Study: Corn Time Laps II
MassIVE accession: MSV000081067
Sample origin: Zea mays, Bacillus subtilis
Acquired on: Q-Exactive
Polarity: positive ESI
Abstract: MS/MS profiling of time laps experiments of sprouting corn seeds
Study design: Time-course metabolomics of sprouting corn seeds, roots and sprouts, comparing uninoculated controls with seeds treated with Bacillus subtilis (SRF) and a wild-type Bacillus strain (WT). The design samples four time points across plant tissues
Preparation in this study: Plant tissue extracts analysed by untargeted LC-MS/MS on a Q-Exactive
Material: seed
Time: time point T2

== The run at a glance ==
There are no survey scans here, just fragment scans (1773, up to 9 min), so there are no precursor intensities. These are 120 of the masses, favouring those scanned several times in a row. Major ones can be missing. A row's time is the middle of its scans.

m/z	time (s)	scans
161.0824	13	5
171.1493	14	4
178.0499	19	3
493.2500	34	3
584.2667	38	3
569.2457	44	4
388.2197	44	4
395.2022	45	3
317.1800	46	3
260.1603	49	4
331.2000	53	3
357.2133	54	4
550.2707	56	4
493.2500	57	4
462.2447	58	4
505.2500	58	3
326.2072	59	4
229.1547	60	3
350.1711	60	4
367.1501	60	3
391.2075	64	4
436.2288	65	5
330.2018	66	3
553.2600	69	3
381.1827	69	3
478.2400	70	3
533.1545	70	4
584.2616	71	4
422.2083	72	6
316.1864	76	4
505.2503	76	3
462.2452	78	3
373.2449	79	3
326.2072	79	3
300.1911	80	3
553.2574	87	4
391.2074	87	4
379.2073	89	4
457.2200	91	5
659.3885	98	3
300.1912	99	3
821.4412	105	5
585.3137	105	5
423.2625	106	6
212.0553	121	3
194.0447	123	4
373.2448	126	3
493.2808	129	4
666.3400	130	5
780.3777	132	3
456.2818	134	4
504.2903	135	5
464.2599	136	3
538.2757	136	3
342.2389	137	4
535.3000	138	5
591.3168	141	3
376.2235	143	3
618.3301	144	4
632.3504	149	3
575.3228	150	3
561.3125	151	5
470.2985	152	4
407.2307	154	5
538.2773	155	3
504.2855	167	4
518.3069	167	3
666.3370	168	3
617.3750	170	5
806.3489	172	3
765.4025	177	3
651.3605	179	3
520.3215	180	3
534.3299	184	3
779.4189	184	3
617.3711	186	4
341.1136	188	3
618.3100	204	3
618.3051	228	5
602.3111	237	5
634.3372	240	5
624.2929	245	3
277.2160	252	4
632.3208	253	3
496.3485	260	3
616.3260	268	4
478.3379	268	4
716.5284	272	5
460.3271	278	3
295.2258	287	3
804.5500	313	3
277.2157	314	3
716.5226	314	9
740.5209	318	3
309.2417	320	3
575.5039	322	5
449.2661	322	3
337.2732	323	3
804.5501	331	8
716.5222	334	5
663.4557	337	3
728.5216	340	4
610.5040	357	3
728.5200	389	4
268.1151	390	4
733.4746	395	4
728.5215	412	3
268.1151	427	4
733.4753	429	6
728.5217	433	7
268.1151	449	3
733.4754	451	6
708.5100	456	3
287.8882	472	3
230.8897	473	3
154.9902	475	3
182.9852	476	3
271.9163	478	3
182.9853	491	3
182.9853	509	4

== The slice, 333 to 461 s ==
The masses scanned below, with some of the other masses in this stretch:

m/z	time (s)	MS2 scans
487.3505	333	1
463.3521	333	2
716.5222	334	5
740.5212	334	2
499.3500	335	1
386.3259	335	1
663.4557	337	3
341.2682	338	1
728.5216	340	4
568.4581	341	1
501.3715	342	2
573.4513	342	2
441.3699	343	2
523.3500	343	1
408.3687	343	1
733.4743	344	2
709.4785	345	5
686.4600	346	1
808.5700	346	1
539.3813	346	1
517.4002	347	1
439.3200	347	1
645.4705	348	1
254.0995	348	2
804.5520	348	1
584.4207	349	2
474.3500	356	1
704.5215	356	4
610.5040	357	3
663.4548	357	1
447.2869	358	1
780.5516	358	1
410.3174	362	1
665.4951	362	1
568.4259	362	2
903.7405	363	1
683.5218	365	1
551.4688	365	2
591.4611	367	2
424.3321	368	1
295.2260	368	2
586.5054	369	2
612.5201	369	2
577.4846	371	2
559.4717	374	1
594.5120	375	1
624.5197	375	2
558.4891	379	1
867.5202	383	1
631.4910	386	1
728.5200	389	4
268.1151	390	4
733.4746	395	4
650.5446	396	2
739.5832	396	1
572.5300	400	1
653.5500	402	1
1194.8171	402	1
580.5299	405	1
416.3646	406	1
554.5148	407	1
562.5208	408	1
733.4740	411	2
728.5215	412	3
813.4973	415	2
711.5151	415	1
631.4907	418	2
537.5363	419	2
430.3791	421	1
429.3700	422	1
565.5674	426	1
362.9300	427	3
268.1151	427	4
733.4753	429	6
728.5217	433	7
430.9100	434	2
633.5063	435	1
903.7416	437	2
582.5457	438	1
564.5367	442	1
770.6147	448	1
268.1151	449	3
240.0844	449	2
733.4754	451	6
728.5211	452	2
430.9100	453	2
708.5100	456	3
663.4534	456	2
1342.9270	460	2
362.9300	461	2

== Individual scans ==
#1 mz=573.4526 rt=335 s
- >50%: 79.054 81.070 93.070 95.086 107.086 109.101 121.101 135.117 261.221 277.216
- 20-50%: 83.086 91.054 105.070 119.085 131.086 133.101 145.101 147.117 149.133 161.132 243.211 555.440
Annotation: Best ion formula, uncertain: C36H61O5+. A better scan would help confirm this.
Peak formulas, by exact mass: 79.054 C6H7+; 81.070 C6H9+; 83.086 C6H11+; 91.054 C7H7+; 93.070 C7H9+; 95.086 C7H11+; 105.070 C8H9+; 107.086 C8H11+; 109.101 C8H13+; 119.085 C9H11+; 121.101 C9H13+; 131.086 C10H11+; 133.101 C10H13+; 135.117 C10H15+; 145.101 C11H13+; 147.117 C11H15+; 149.133 C11H17+; 161.132 C12H17+; 243.211 C18H27+; 261.221 C18H29O+; 277.216 C18H29O2+; 555.440 C36H59O4+ (loss of H2O)

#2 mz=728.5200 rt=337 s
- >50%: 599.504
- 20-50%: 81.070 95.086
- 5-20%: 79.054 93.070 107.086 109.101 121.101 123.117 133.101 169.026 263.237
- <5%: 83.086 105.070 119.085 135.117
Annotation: [M+NH4]+ of C40H71O8P; probably CCCCCC=CCC=CCCCCCCCC(=O)OCC(COP(=O)(O)OC)OC(=O)CCCCCCCC=CCC=CCCCCC or a near isomer. Likely class: Glycerophospholipids.
Peak formulas, by exact mass: 79.054 C6H7+; 81.070 C6H9+; 93.070 C7H9+; 95.086 C7H11+; 105.070 C8H9+; 107.086 C8H11+; 109.101 C8H13+; 121.101 C9H13+; 123.117 C9H15+; 133.101 C10H13+; 169.026 C4H10O5P+; 263.237 C18H31O+; 599.504 C39H67O4+

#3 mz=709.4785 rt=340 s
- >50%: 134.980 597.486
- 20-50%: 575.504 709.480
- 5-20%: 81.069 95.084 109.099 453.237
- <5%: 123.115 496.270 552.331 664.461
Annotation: Likely formula C38H71O8P ([M+Na]+, ion C38H71NaO8P+).

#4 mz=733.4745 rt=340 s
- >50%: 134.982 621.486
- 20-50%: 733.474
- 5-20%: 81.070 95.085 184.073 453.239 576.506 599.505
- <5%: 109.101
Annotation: Elutes with scan 2, and the two masses fit one molecule, C40H71O8P, as [M+NH4]+ there and [M+Na]+ here. The ion is then C40H71NaO8P+.
Peak formulas, by exact mass: 81.070 C6H9+; 95.085 C7H11+; 134.982 CH5NaO4P+; 733.474 C40H71NaO8P+ precursor

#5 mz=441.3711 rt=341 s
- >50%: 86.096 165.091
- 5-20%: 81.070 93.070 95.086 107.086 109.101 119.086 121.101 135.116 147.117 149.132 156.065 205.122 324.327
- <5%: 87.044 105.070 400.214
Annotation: Candidate ion formulas, none certain: C25H49N2O4+, score 0.31. By mass alone: 149.132 C11H17+, 147.117 C11H15+, 135.116 C10H15+, 121.101 C9H13+, 119.086 C9H11+, 109.101 C8H13+, 107.086 C8H11+, 95.086 C7H11+, 93.070 C7H9+, 86.096 C5H12N+, 81.070 C6H9+. Often a marker: 86.096 (leucine or isoleucine immonium); isomers are possible.

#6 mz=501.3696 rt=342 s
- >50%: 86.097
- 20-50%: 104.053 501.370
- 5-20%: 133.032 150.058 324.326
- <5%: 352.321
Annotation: Best ion formula, uncertain: C27H53N2O4S+.
Peak formulas, by exact mass: 86.097 C5H12N+; 104.053 C4H10NS+; 133.032 C5H9O2S+; 150.058 C5H12NO2S+; 324.326 C21H42NO+ (loss of C6H11NO3S); 352.321 C22H42NO2+ (loss of C5H11NO2S); 501.370 C27H53N2O4S+ precursor

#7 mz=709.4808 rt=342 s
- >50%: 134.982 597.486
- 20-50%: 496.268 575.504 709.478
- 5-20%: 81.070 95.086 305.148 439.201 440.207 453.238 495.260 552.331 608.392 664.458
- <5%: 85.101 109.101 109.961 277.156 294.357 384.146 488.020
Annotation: The ion is C38H71NaO8P+.

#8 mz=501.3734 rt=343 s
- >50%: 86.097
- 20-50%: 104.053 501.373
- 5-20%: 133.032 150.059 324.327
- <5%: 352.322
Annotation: Best ion formula, uncertain: C27H53N2O4S+. Likely class: Carboxylic acids and derivatives.
Peak formulas, by exact mass: 86.097 C5H12N+; 104.053 C4H10NS+; 133.032 C5H9O2S+; 150.059 C5H12NO2S+; 324.327 C21H42NO+ (loss of C6H11NO3S); 501.373 C27H53N2O4S+ precursor

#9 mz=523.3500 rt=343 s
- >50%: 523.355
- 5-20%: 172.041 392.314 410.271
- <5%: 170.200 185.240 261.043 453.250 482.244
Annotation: Best ion formula, uncertain: C27H52N2NaO4S+. Another ion of the same compound would help confirm this.
Peak formulas, by exact mass: 172.041 C5H11NNaO2S+; 523.355 C27H52N2NaO4S+ precursor

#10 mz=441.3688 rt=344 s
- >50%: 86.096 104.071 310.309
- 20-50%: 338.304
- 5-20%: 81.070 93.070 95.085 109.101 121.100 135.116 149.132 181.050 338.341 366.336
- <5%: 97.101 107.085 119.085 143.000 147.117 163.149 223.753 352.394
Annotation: Likely formula C25H48N2O4 ([M+H]+, ion C25H49N2O4+). Likely class: Carboxylic acids and derivatives.
Peak formulas, by exact mass: 81.070 C6H9+; 86.096 C5H12N+; 93.070 C7H9+; 95.085 C7H11+; 104.071 C4H10NO2+; 107.085 C8H11+; 109.101 C8H13+; 121.100 C9H13+; 135.116 C10H15+; 147.117 C11H15+; 149.132 C11H17+; 181.050 C9H9O4+; 310.309 C20H40NO+ (loss of C5H9NO3); 338.304 C21H40NO2+ (loss of C4H9NO2); 338.341 C22H44NO+ (loss of C3H5NO3); 366.336 C23H44NO2+ (loss of C2H5NO2)

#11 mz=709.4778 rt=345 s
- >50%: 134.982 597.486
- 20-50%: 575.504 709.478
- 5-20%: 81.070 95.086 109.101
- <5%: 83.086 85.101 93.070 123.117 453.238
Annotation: Likely formula C38H71O8P ([M+Na]+, ion C38H71NaO8P+). Likely class: Glycerophospholipids.
Peak formulas, by exact mass: 81.070 C6H9+; 85.101 C6H13+; 95.086 C7H11+; 109.101 C8H13+; 134.982 CH5NaO4P+; 453.238 C22H39NaO6P+; 709.478 C38H71NaO8P+ precursor

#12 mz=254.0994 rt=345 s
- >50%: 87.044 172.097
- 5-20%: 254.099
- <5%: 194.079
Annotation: [M+Na]+ of C10H17NO5; best candidate, uncertain: 2-[acetyl(2-acetyloxyethyl)amino]ethyl acetate, CC(=O)OCCN(CCOC(C)=O)C(C)=O.
Peak formulas, by exact mass: 87.044 C4H7O2+ (loss of C6H10NNaO3); 172.097 C8H14NO3+ (loss of C2H3NaO2); 194.079 C8H13NNaO3+ (loss of C2H4O2); 254.099 C10H17NNaO5+ precursor
Possible structures for C10H17NO5 [M+Na]+ (probability): 2-[acetyl(2-acetyloxyethyl)amino]ethyl acetate, CC(=O)OCCN(CCOC(C)=O)C(C)=O: 65%; other: 35%

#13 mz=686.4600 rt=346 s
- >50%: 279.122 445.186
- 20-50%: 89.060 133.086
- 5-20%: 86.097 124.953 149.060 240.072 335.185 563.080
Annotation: Likely formula C40H60O8 ([M+NH4]+, ion C40H64NO8+). Likely class: Benzene and substituted derivatives. A better scan would help confirm this.
Peak formulas, by exact mass: 149.060 C9H9O2+; 240.072 C7H14NO8+; 279.122 C15H19O5+; 335.185 C19H27O5+; 445.186 C24H29O8+
Possible structures for C40H60O8 [M+NH4]+ (probability): CC(C)(C)c1cc(CCC(=O)OCC2(COC(=O)CCc3cc(C(C)(C)C)c(O)c(C(C)(C)C)c3)COCOC2)cc(C(C)(C)C)c1O (in silico): 15%; CC(COC=O)(COC(=O)CCc1cc(C(C)(C)C)c(O)c(C(C)(C)C)c1)COC(=O)CCc1cc(C(C)(C)C)c(O)c(C(C)(C)C)c1: 4%; other: 81%

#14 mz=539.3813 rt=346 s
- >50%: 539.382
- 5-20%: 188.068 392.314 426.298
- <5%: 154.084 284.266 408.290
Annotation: Likely formula C31H52N2O4 ([M+Na]+, ion C31H52N2NaO4+). Likely class: Carboxylic acids and derivatives.
Peak formulas, by exact mass: 154.084 C6H13NNaO2+; 188.068 C9H11NNaO2+; 408.290 C25H39NNaO2+ (loss of C6H13NO2); 539.382 C31H52N2NaO4+ precursor
Possible structures for C31H52N2O4 [M+Na]+ (probability): CCCCCCCCCCCCCCCC(=O)NC(C(=O)NC(Cc1ccccc1)C(=O)O)C(C)CC (in silico): 5%; CCCCCCCCCCCCCCCC(=O)NC(CC(C)C)C(=O)NC(Cc1ccccc1)C(=O)O (in silico): 3%; CCCCCCCCCCCCCCCC(=O)NC(Cc1ccccc1)C(=O)NC(CC(C)C)C(=O)O (in silico): 3%; other: 89%

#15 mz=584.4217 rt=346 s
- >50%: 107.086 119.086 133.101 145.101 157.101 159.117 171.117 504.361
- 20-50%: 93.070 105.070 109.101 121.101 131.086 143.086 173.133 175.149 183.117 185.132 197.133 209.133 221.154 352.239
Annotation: By mass alone: 173.133 C13H17+, 171.117 C13H15+, 159.117 C12H15+, 157.101 C12H13+, 145.101 C11H13+, 143.086 C11H11+, 133.101 C10H13+, 131.086 C10H11+, 121.101 C9H13+, 119.086 C9H11+, 109.101 C8H13+, 107.086 C8H11+, 105.070 C8H9+, 93.070 C7H9+.

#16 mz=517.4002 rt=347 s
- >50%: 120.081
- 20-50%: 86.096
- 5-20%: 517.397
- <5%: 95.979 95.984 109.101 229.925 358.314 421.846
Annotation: Comes out with scan 14, and together they fit one molecule, C31H52N2O4, as [M+Na]+ there and [M+H]+ here. That would make the ion C31H53N2O4+.
Peak formulas, by exact mass: 86.096 C5H12N+; 120.081 C8H10N+; 517.397 C31H53N2O4+ precursor

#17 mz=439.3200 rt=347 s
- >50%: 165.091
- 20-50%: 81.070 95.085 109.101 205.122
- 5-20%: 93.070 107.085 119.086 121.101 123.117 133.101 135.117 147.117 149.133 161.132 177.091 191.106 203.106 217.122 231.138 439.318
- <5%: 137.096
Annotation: The ion is C29H43O3+. Likely class: Prenol lipids.
Peak formulas, by exact mass: 81.070 C6H9+; 93.070 C7H9+; 95.085 C7H11+; 107.085 C8H11+; 109.101 C8H13+; 119.086 C9H11+; 121.101 C9H13+; 123.117 C9H15+; 133.101 C10H13+; 135.117 C10H15+; 147.117 C11H15+; 149.133 C11H17+; 161.132 C12H17+; 165.091 C10H13O2+; 177.091 C11H13O2+; 191.106 C12H15O2+; 203.106 C13H15O2+; 205.122 C13H17O2+; 217.122 C14H17O2+; 231.138 C15H19O2+; 439.318 C29H43O3+ precursor
Possible structures (probability): CC(=CCCC(C)=CCCC1(C)CCc2c(C)c(O)c(C)c(C)c2O1)CCC=C(CO)CO as [M+H-H2O]+: 15%; CC(=CCCC(C)=CCCC1(C)CCc2c(C)c(O)c(C)c(C)c2O1)CCC=C1COC1 as [M+H]+: 4%; CC(=CCCC(C)=CCCC(C)(O)CCc1c(C)c(O)c(C)c(C)c1O)CCC=C1COC1 as [M+H-H2O]+: 4%; other: 77%

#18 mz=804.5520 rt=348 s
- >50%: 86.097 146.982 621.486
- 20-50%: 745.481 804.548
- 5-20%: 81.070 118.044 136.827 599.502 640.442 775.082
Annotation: Likely formula C44H80NO8P ([M+Na]+, ion C44H80NNaO8P+).
Peak formulas, by exact mass: 81.070 C6H9+; 86.097 C5H12N+; 146.982 C2H5NaO4P+; 745.481 C41H71NaO8P+ (loss of C3H9N); 804.548 C44H80NNaO8P+ precursor

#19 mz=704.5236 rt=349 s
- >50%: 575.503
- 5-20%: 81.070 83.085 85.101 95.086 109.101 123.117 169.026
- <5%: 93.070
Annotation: The ion is C38H75NO8P+.
Peak formulas, by exact mass: 81.070 C6H9+; 83.085 C6H11+; 85.101 C6H13+; 93.070 C7H9+; 95.086 C7H11+; 109.101 C8H13+; 123.117 C9H15+; 169.026 C4H10O5P+; 575.503 C37H67O4+

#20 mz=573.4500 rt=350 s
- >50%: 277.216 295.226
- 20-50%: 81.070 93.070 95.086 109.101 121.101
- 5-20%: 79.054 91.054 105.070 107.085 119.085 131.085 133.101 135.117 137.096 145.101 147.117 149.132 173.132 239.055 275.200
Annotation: Best ion formula, uncertain: C36H61O5+.
Peak formulas, by exact mass: 79.054 C6H7+; 81.070 C6H9+; 91.054 C7H7+; 93.070 C7H9+; 95.086 C7H11+; 105.070 C8H9+; 107.085 C8H11+; 109.101 C8H13+; 119.085 C9H11+; 121.101 C9H13+; 131.085 C10H11+; 133.101 C10H13+; 135.117 C10H15+; 137.096 C9H13O+; 145.101 C11H13+; 147.117 C11H15+; 149.132 C11H17+; 173.132 C13H17+; 275.200 C18H27O2+; 277.216 C18H29O2+; 295.226 C18H31O3+

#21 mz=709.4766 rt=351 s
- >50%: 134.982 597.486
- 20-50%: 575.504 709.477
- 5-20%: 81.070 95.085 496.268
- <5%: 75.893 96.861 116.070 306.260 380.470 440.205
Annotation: Likely formula C38H71O8P ([M+Na]+, ion C38H71NaO8P+). Likely class: Glycerophospholipids.
Peak formulas, by exact mass: 81.070 C6H9+; 95.085 C7H11+; 134.982 CH5NaO4P+; 709.477 C38H71NaO8P+ precursor

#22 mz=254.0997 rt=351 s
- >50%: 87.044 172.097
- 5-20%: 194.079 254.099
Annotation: [M+Na]+ of C10H17NO5; best candidate, uncertain: 2-[acetyl(2-acetyloxyethyl)amino]ethyl acetate, CC(=O)OCCN(CCOC(C)=O)C(C)=O. Likely class: Carboxylic acids and derivatives.
Peak formulas, by exact mass: 87.044 C4H7O2+ (loss of C6H10NNaO3); 172.097 C8H14NO3+ (loss of C2H3NaO2); 194.079 C8H13NNaO3+ (loss of C2H4O2); 254.099 C10H17NNaO5+ precursor
Possible structures for C10H17NO5 [M+Na]+ (probability): 2-[acetyl(2-acetyloxyethyl)amino]ethyl acetate, CC(=O)OCCN(CCOC(C)=O)C(C)=O: 65%; other: 35%

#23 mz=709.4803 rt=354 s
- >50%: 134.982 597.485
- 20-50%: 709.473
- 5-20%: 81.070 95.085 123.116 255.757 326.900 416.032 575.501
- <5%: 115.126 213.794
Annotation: Likely formula C38H71O8P ([M+Na]+, ion C38H71NaO8P+). Likely class: Glycerophospholipids.
Peak formulas, by exact mass: 81.070 C6H9+; 95.085 C7H11+; 123.116 C9H15+; 134.982 CH5NaO4P+; 709.473 C38H71NaO8P+ precursor

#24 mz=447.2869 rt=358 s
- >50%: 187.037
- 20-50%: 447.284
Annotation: The ion is C28H40NaO3+. Likely class: Prenol lipids. Another ion of the same compound would help confirm this.
Peak formulas, by exact mass: 187.037 C9H8NaO3+; 447.284 C28H40NaO3+ precursor

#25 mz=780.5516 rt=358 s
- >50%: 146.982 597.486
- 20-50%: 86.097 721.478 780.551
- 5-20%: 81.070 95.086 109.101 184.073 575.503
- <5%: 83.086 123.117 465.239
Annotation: Likely formula C42H80NO8P ([M+Na]+, ion C42H80NNaO8P+). Likely class: Glycerophospholipids.
Peak formulas, by exact mass: 81.070 C6H9+; 86.097 C5H12N+; 95.086 C7H11+; 109.101 C8H13+; 146.982 C2H5NaO4P+; 721.478 C39H71NaO8P+ (loss of C3H9N); 780.551 C42H80NNaO8P+ precursor

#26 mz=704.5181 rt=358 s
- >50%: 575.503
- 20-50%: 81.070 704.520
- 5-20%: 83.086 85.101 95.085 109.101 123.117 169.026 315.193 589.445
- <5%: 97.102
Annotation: [M+NH4]+ of C38H71O8P; a weak lead is CCCCCC=CCC=CCCCCCCCC(=O)OC(COC(=O)CCCCCCCCCCCCCCC)COP(=O)(O)OC or something close to it. Likely class: Glycerophospholipids.
Peak formulas, by exact mass: 81.070 C6H9+; 83.086 C6H11+; 85.101 C6H13+; 95.085 C7H11+; 109.101 C8H13+; 123.117 C9H15+; 169.026 C4H10O5P+; 315.193 C13H32O6P+; 575.503 C37H67O4+; 704.520 C38H75NO8P+ precursor

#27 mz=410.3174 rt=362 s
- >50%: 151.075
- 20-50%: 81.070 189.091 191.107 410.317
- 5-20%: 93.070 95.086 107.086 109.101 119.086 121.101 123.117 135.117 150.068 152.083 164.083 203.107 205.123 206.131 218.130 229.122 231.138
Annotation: The ion is best explained as C28H42O2+.
Peak formulas, by exact mass: 81.070 C6H9+; 93.070 C7H9+; 95.086 C7H11+; 107.086 C8H11+; 109.101 C8H13+; 119.086 C9H11+; 121.101 C9H13+; 123.117 C9H15+; 135.117 C10H15+; 150.068 C9H10O2+•; 151.075 C9H11O2+; 152.083 C9H12O2+•; 189.091 C12H13O2+; 191.107 C12H15O2+; 203.107 C13H15O2+; 205.123 C13H17O2+; 229.122 C15H17O2+ (loss of C13H25); 231.138 C15H19O2+ (loss of C13H23); 410.317 C28H42O2+ precursor

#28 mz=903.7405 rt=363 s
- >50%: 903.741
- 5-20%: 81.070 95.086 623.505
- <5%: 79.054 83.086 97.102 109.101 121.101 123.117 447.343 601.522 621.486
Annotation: Likely formula C57H100O6 ([M+Na]+, ion C57H100NaO6+).
Peak formulas, by exact mass: 79.054 C6H7+; 81.070 C6H9+; 83.086 C6H11+; 95.086 C7H11+; 97.102 C7H13+; 109.101 C8H13+; 121.101 C9H13+; 123.117 C9H15+; 447.343 C26H48NaO4+; 601.522 C39H69O4+; 903.741 C57H100NaO6+ precursor

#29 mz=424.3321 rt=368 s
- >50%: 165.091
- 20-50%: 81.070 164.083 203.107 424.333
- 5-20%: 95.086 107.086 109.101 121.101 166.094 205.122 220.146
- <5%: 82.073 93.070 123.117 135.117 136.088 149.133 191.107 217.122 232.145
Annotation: Level 4: C29H44O2+.
Peak formulas, by exact mass: 81.070 C6H9+; 93.070 C7H9+; 95.086 C7H11+; 107.086 C8H11+; 109.101 C8H13+; 121.101 C9H13+; 135.117 C10H15+; 164.083 C10H12O2+•; 165.091 C10H13O2+; 203.107 C13H15O2+; 205.122 C13H17O2+; 424.333 C29H44O2+ precursor

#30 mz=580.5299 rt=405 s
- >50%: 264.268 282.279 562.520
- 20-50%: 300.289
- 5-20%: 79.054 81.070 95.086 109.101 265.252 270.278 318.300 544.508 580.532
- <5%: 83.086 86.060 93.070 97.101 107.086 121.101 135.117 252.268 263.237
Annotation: Tentatively the lipid Cer 36:2;O3 (C36H69NO4, [M+H]+).
Peak formulas, by exact mass: 79.054 C6H7+; 81.070 C6H9+; 83.086 C6H11+; 95.086 C7H11+; 109.101 C8H13+; 121.101 C9H13+; 135.117 C10H15+; 252.268 C17H34N+; 264.268 C18H34N+; 265.252 C18H33O+; 270.278 C17H36NO+; 282.279 C18H36NO+; 300.289 C18H38NO2+; 318.300 C18H40NO3+; 544.508 C36H66NO2+ (loss of 2 H2O); 562.520 C36H68NO3+ (loss of H2O); 580.532 C36H70NO4+ precursor

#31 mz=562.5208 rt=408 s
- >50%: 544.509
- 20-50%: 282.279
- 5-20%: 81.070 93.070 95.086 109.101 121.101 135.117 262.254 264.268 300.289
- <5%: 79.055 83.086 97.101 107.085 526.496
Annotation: Elutes with scan 30, and the two masses fit one molecule, C36H69NO4, as [M+H]+ there and [M+H-H2O]+ here. That would make the ion C36H68NO3+.
Peak formulas, by exact mass: 79.055 C6H7+; 81.070 C6H9+; 83.086 C6H11+; 93.070 C7H9+; 95.086 C7H11+; 97.101 C7H13+; 107.085 C8H11+; 109.101 C8H13+; 121.101 C9H13+; 135.117 C10H15+; 262.254 C18H32N+; 264.268 C18H34N+; 282.279 C18H36NO+; 300.289 C18H38NO2+; 526.496 C36H64NO+ (loss of 2 H2O); 544.509 C36H66NO2+ (loss of H2O)

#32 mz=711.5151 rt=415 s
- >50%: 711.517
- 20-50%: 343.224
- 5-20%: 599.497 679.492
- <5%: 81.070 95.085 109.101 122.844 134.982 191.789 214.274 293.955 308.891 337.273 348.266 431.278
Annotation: Neutral losses: CH4O to 679.492. By mass alone: 109.101 C8H13+, 95.085 C7H11+, 81.070 C6H9+.

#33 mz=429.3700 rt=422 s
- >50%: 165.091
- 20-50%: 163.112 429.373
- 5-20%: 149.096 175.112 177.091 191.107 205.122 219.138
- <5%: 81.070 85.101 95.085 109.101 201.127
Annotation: The ion is C29H49O2+.
Peak formulas, by exact mass: 85.101 C6H13+; 95.085 C7H11+; 149.096 C10H13O+; 163.112 C11H15O+; 165.091 C10H13O2+; 175.112 C12H15O+; 177.091 C11H13O2+; 191.107 C12H15O2+; 205.122 C13H17O2+; 219.138 C14H19O2+; 429.373 C29H49O2+ precursor
Possible structures (probability): Cc1c(C)c2c(c(C)c1O)C=CC(C)(CCCC(C)CCCC(C)CCCC(C)C)O2 as [M+H]+: 12%; Tocopherylquinone, CC1=C(C)C(=O)C(CCC(C)(O)CCCC(C)CCCC(C)CCCC(C)C)=C(C)C1=O as [M+H-H2O]+: 9%; Cc1c(C)c2c(c(C)c1O)CCC(C)(CCCC(C)CCCC(C)CCCC(C)(C)O)O2 as [M+H-H2O]+: 4%; 13-hydroxy-alpha-tocopherol, Cc1c(C)c2c(c(C)c1O)CCC(C)(CCCC(C)CCCC(C)CCCC(C)CO)O2 as [M+H-H2O]+: 3%; other: 72%

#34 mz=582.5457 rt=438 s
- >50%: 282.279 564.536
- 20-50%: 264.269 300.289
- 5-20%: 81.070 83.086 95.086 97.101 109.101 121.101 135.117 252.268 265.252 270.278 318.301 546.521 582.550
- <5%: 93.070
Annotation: Tentatively the lipid Cer 36:1;O3 (C36H71NO4, [M+H]+).
Peak formulas, by exact mass: 81.070 C6H9+; 83.086 C6H11+; 95.086 C7H11+; 97.101 C7H13+; 109.101 C8H13+; 121.101 C9H13+; 135.117 C10H15+; 252.268 C17H34N+; 264.269 C18H34N+; 265.252 C18H33O+; 270.278 C17H36NO+; 282.279 C18H36NO+; 300.289 C18H38NO2+; 318.301 C18H40NO3+; 546.521 C36H68NO2+ (loss of 2 H2O); 564.536 C36H70NO3+ (loss of H2O); 582.550 C36H72NO4+ precursor

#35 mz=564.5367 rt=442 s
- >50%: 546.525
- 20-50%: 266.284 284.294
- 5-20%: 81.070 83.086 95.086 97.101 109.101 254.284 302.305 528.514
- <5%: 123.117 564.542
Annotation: Comes out with scan 34, and together they fit one molecule, C36H71NO4, as [M+H]+ there and [M+H-H2O]+ here. The ion is then C36H70NO3+.
Peak formulas, by exact mass: 81.070 C6H9+; 83.086 C6H11+; 95.086 C7H11+; 97.101 C7H13+; 109.101 C8H13+; 254.284 C17H36N+; 266.284 C18H36N+; 284.294 C18H38NO+; 302.305 C18H40NO2+; 528.514 C36H66NO+ (loss of 2 H2O); 546.525 C36H68NO2+ (loss of H2O)

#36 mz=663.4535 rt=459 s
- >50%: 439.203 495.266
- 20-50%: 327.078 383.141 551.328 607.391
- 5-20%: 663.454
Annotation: The ion is C42H64O4P+. Likely class: Organic phosphoric acids and derivatives.
Peak formulas, by exact mass: 327.078 C18H16O4P+; 383.141 C22H24O4P+; 439.203 C26H32O4P+; 495.266 C30H40O4P+ (loss of C12H24); 551.328 C34H48O4P+ (loss of C8H16); 607.391 C38H56O4P+ (loss of C4H8); 663.454 C42H64O4P+ precursor

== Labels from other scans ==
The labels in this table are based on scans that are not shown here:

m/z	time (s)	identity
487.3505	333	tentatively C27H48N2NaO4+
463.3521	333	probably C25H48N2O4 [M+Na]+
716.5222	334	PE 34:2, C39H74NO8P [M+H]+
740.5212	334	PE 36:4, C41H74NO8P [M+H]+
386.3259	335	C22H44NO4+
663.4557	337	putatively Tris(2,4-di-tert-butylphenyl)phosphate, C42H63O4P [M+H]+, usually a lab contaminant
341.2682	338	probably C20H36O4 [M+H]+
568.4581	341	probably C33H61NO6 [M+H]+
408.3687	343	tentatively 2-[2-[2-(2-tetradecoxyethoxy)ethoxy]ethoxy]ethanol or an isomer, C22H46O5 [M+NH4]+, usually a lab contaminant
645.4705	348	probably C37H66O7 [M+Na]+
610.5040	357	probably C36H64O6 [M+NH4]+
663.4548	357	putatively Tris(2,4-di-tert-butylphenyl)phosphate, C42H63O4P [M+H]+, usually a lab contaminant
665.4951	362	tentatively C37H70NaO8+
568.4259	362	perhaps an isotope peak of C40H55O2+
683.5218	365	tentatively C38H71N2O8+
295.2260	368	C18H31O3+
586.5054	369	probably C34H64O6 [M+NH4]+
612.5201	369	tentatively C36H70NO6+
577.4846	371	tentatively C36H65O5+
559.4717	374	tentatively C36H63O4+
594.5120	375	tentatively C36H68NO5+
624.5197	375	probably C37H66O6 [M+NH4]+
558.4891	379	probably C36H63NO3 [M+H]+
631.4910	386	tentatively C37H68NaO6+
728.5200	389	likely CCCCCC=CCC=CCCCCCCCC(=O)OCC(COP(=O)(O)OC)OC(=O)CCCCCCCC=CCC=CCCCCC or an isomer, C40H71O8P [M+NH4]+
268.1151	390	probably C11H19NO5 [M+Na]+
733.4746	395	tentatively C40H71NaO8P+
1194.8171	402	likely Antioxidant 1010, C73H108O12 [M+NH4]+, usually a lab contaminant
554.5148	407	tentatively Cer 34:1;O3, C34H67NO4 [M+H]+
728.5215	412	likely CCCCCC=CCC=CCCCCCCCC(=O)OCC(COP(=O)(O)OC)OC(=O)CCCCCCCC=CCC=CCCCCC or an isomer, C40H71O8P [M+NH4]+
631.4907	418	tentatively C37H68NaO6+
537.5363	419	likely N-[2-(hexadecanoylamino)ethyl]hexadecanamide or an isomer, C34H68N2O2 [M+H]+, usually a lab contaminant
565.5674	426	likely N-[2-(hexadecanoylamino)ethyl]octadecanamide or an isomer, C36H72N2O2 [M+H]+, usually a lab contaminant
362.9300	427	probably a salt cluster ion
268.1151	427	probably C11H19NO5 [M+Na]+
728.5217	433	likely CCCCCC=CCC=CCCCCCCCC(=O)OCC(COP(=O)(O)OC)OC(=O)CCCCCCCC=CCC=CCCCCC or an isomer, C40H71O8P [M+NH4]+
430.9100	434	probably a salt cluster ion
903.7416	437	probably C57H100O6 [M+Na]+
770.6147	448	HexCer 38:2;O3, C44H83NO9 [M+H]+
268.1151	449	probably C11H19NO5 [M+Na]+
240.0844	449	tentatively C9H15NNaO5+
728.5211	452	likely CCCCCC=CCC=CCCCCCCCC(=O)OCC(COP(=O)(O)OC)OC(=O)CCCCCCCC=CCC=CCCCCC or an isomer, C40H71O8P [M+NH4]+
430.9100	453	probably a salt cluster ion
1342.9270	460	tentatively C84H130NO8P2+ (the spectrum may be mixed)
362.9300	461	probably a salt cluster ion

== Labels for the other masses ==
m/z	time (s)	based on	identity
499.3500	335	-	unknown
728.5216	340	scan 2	likely CCCCCC=CCC=CCCCCCCCC(=O)OCC(COP(=O)(O)OC)OC(=O)CCCCCCCC=CCC=CCCCCC or an isomer, C40H71O8P [M+NH4]+
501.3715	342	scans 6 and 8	tentatively C27H53N2O4S+
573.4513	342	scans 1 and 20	tentatively C36H61O5+
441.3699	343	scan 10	probably C25H48N2O4 [M+H]+
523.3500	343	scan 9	tentatively C27H52N2NaO4S+
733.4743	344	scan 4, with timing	probably [M+Na]+ of the molecule that gives 728.5216 (C40H71O8P)
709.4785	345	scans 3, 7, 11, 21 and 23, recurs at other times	probably C38H71O8P [M+Na]+ (perhaps background, or a peak's tail)
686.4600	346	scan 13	probably C40H60O8 [M+NH4]+
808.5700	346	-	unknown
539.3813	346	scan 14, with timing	probably [M+Na]+ of the molecule that gives 517.4002 (C31H52N2O4)
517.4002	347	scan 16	probably C31H52N2O4 [M+H]+
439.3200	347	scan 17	C29H43O3+
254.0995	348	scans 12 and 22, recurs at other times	tentatively 2-[acetyl(2-acetyloxyethyl)amino]ethyl acetate, C10H17NO5 [M+Na]+, usually a lab contaminant (perhaps background, or a peak's tail)
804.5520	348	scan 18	probably C44H80NO8P [M+Na]+
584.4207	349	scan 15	unknown
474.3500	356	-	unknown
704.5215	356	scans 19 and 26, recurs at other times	tentatively CCCCCC=CCC=CCCCCCCCC(=O)OC(COC(=O)CCCCCCCCCCCCCCC)COP(=O)(O)OC or an isomer, C38H71O8P [M+NH4]+ (perhaps background, or a peak's tail)
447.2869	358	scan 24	probably C28H40NaO3+
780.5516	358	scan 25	probably C42H80NO8P [M+Na]+
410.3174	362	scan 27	C28H42O2+
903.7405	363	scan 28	probably C57H100O6 [M+Na]+
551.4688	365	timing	probably [M+H-H2O]+ of the molecule that gives 586.5054 (C34H64O6)
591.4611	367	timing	probably [M+Na]+ of the molecule that gives 586.5054 (C34H64O6)
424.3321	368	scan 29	C29H44O2+
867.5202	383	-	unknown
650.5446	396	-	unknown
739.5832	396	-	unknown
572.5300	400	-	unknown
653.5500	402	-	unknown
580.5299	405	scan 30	tentatively Cer 36:2;O3, C36H69NO4 [M+H]+
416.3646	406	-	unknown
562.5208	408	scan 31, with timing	probably [M+H-H2O]+ of the molecule that gives 580.5299 (tentatively Cer 36:2;O3)
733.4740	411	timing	probably [M+Na]+ of the molecule that gives 728.5215 (C40H71O8P)
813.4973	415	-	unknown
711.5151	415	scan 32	unknown
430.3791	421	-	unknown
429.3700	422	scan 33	C29H49O2+
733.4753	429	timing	probably [M+Na]+ of the molecule that gives 728.5217 (C40H71O8P)
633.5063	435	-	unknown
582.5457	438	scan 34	tentatively Cer 36:1;O3, C36H71NO4 [M+H]+
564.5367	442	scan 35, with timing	probably [M+H-H2O]+ of the molecule that gives 582.5457 (tentatively Cer 36:1;O3)
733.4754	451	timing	probably [M+Na]+ of the molecule that gives 728.5211 (C40H71O8P)
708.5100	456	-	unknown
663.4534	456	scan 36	C42H64O4P+

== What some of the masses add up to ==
- At 340 s, 2 masses probably come from one molecule, likely CCCCCC=CCC=CCCCCCCCC(=O)OCC(COP(=O)(O)OC)OC(=O)CCCCCCCC=CCC=CCCCCC or an isomer (C40H71O8P): 728.5216 [M+NH4]+ and 733.4743 [M+Na]+.
- At 347 s, 2 masses probably come from one molecule, C31H52N2O4: 517.4002 [M+H]+ and 539.3813 [M+Na]+.
- At 369 s, 3 masses probably come from one molecule, C34H64O6: 586.5054 [M+NH4]+, 591.4611 [M+Na]+ and 551.4688 [M+H-H2O]+.
- At 405 s, 2 masses probably come from one molecule, tentatively Cer 36:2;O3 (C36H69NO4): 580.5299 [M+H]+ and 562.5208 [M+H-H2O]+.
- At 412 s, 2 masses probably come from one molecule, likely CCCCCC=CCC=CCCCCCCCC(=O)OCC(COP(=O)(O)OC)OC(=O)CCCCCCCC=CCC=CCCCCC or an isomer (C40H71O8P): 728.5215 [M+NH4]+ and 733.4740 [M+Na]+.
- At 433 s, 2 masses probably come from one molecule, likely CCCCCC=CCC=CCCCCCCCC(=O)OCC(COP(=O)(O)OC)OC(=O)CCCCCCCC=CCC=CCCCCC or an isomer (C40H71O8P): 728.5217 [M+NH4]+ and 733.4753 [M+Na]+.
- At 438 s, 2 masses probably come from one molecule, tentatively Cer 36:1;O3 (C36H71NO4): 582.5457 [M+H]+ and 564.5367 [M+H-H2O]+.
- At 452 s, 2 masses probably come from one molecule, likely CCCCCC=CCC=CCCCCCCCC(=O)OCC(COP(=O)(O)OC)OC(=O)CCCCCCCC=CCC=CCCCCC or an isomer (C40H71O8P): 728.5211 [M+NH4]+ and 733.4754 [M+Na]+.